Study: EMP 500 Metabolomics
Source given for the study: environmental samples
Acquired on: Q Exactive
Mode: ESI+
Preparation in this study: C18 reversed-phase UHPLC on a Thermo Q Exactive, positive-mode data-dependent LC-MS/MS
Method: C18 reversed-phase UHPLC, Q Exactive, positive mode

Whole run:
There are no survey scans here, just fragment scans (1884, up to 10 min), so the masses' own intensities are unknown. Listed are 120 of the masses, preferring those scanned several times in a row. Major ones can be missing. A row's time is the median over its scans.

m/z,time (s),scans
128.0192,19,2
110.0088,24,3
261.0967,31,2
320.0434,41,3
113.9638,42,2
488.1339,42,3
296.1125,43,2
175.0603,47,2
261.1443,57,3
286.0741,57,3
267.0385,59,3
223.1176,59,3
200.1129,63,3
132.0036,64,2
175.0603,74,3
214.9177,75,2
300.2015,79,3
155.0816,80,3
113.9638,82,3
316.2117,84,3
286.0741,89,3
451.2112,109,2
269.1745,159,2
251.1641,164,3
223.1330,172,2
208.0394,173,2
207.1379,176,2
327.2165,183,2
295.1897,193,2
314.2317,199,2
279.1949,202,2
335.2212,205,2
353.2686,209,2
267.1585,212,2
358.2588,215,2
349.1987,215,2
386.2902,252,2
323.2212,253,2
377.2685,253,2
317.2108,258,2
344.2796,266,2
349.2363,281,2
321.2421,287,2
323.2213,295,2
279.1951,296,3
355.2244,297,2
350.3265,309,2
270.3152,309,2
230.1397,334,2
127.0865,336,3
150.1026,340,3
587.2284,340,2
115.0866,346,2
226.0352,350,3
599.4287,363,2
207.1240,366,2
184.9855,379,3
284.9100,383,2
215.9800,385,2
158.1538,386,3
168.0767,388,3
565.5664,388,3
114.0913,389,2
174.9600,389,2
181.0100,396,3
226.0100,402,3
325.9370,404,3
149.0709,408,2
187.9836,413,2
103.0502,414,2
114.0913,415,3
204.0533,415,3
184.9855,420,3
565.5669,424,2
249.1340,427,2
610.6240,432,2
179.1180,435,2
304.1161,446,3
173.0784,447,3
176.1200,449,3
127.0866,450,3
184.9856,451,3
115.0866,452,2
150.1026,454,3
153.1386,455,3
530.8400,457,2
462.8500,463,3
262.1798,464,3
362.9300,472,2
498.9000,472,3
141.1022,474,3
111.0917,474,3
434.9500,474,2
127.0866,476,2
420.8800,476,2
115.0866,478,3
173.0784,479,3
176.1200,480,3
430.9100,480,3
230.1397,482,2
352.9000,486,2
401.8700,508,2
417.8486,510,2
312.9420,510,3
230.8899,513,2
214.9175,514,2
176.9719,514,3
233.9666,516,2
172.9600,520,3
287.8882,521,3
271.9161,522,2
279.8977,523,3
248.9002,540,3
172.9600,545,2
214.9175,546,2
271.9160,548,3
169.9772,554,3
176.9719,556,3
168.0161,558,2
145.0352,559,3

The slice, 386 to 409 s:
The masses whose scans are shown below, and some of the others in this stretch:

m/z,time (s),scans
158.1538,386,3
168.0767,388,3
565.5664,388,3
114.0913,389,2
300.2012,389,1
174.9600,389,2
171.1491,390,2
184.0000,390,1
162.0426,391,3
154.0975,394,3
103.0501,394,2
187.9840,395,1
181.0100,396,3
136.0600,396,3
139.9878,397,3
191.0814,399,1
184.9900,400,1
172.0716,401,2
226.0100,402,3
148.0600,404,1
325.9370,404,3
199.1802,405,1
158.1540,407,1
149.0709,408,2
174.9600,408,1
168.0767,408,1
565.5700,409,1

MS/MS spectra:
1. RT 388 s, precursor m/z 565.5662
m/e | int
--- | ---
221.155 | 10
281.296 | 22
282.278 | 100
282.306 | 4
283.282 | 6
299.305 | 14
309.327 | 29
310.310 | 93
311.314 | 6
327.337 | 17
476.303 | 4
[M+H]+ of C36H72N2O2; probably N-[2-(hexadecanoylamino)ethyl]octadecanamide, CCCCCCCCCCCCCCCCCC(=O)NCCNC(=O)CCCCCCCCCCCCCCC or a near isomer. Likely class: Fatty Acyls.
Peak assignments: 221.155: C14H21O2+; 281.296: C18H37N2+; 282.278: C18H36NO+; 299.305: C18H39N2O+; 309.327: C20H41N2+; 310.310: C20H40NO+; 327.337: C20H43N2O+

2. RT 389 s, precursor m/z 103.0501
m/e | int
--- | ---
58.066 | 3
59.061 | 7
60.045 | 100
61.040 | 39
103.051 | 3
Likely Acetylurea, CC(=O)NC(N)=O (C3H6N2O2, [M+H]+).
Peak assignments: 59.061: C2H7N2+ (loss of CO2); 60.045: C2H6NO+ (loss of HNCO); 103.051: C3H7N2O2+ (precursor)
Chance of each structure for C3H6N2O2 [M+H]+: 80% Acetylurea, CC(=O)NC(N)=O; 20% other

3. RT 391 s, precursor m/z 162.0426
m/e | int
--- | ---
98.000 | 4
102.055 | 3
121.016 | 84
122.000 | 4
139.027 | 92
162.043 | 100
Reads as calcium adduct ion (CaC2H10N4O2+).

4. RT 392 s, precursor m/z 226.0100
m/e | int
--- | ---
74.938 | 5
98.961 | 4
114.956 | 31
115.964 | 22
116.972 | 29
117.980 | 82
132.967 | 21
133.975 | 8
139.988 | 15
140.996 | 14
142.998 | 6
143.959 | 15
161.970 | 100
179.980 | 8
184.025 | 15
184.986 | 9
Reads as inorganic or metal-containing ion.

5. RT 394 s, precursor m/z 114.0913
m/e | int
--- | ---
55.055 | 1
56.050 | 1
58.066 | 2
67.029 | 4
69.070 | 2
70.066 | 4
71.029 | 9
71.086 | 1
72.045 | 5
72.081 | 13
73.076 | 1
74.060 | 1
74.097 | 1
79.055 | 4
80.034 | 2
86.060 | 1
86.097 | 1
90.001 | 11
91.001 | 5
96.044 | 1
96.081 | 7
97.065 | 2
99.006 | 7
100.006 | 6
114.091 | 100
C6H12NO+; most likely C6H11NO as [M+H]+. No structure assigned.

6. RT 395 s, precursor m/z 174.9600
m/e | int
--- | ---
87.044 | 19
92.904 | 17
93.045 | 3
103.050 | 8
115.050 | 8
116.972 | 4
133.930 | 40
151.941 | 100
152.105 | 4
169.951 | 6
Reads as inorganic or metal-containing ion.

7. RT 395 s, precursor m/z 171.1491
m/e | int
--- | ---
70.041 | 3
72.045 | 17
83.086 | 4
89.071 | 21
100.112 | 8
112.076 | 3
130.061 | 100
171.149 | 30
C9H19N2O+; most likely C9H18N2O as [M+H]+. No structure assigned. Some main peaks are unassigned, so the spectrum may be mixed.

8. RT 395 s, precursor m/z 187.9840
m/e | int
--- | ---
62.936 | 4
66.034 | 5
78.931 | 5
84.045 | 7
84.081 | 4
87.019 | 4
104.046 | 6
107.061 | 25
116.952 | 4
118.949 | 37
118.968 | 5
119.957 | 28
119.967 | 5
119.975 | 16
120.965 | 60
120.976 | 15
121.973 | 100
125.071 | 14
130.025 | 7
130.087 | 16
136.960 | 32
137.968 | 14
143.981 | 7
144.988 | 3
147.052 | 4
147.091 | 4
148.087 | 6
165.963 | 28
Reads as inorganic or metal-containing ion.

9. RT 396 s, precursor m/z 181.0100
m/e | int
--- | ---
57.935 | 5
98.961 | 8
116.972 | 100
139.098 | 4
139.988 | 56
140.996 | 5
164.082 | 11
Reads as inorganic or metal-containing ion. This scan alone may not settle the call.

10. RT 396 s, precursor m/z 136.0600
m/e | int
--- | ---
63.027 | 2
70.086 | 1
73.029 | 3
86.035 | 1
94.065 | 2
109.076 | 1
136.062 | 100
Tentative composition C4H10NO4+. This scan alone may not settle the call.

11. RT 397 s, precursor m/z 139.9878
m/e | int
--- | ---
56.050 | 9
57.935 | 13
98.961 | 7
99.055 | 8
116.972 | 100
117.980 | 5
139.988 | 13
Reads as inorganic or metal-containing ion. This scan alone may not settle the call.

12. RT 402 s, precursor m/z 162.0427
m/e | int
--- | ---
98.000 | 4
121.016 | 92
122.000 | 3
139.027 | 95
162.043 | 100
Reads as calcium adduct ion (CaC2H10N4O2+).

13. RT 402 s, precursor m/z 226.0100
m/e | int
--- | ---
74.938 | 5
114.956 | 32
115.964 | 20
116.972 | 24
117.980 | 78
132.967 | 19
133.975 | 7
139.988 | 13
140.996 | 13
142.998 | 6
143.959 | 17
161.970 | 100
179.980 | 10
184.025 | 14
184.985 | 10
Reads as inorganic or metal-containing ion.

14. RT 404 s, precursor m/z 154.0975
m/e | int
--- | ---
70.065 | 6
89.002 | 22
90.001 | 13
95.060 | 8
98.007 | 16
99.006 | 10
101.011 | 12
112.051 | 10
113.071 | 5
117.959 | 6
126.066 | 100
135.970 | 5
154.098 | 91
C7H12N3O+; most likely C7H11N3O as [M+H]+. No structure assigned.
Peak assignments: 70.065: C4H8N+ (loss of C3H4N2O); 95.060: C5H7N2+ (loss of C2H5NO); 112.051: C4H6N3O+ (loss of C3H6); 113.071: C5H9N2O+ (loss of C2H3N); 126.066: C5H8N3O+ (loss of C2H4); 154.098: C7H12N3O+ (precursor)

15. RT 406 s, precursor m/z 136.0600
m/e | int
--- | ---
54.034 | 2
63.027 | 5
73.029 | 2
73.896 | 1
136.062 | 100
Tentative composition C4H10NO4+. This scan alone may not settle the call.

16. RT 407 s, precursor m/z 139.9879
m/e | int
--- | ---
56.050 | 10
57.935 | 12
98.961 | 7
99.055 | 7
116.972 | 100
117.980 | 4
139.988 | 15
Reads as inorganic or metal-containing ion. This scan alone may not settle the call.

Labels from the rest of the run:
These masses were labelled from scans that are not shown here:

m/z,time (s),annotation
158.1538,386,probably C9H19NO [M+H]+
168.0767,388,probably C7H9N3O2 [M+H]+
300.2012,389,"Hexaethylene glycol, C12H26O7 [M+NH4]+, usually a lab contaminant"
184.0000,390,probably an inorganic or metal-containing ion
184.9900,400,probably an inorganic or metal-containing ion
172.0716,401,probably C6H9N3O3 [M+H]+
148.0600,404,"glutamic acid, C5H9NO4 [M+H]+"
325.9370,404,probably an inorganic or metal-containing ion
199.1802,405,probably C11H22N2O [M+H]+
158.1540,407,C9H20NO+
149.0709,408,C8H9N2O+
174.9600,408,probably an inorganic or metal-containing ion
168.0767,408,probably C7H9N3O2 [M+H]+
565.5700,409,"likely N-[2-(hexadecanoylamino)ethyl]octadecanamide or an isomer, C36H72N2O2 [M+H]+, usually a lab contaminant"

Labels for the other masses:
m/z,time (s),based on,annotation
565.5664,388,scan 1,"likely N-[2-(hexadecanoylamino)ethyl]octadecanamide or an isomer, C36H72N2O2 [M+H]+, usually a lab contaminant"
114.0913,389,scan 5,probably C6H11NO [M+H]+
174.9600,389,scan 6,probably an inorganic or metal-containing ion
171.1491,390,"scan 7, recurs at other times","probably C9H18N2O [M+H]+ (the spectrum may be mixed) (perhaps background, or a peak's tail)"
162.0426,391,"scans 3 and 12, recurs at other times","probably a calcium adduct ion (perhaps background, or a peak's tail)"
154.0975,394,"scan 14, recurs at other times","probably C7H11N3O [M+H]+ (perhaps background, or a peak's tail)"
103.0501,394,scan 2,"likely Acetylurea, C3H6N2O2 [M+H]+"
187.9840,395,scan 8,probably an inorganic or metal-containing ion
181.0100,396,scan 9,probably an inorganic or metal-containing ion
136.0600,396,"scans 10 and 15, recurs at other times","tentatively C4H10NO4+ (perhaps background, or a peak's tail)"
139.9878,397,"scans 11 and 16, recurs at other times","probably an inorganic or metal-containing ion (perhaps background, or a peak's tail)"
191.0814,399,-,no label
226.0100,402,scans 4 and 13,probably an inorganic or metal-containing ion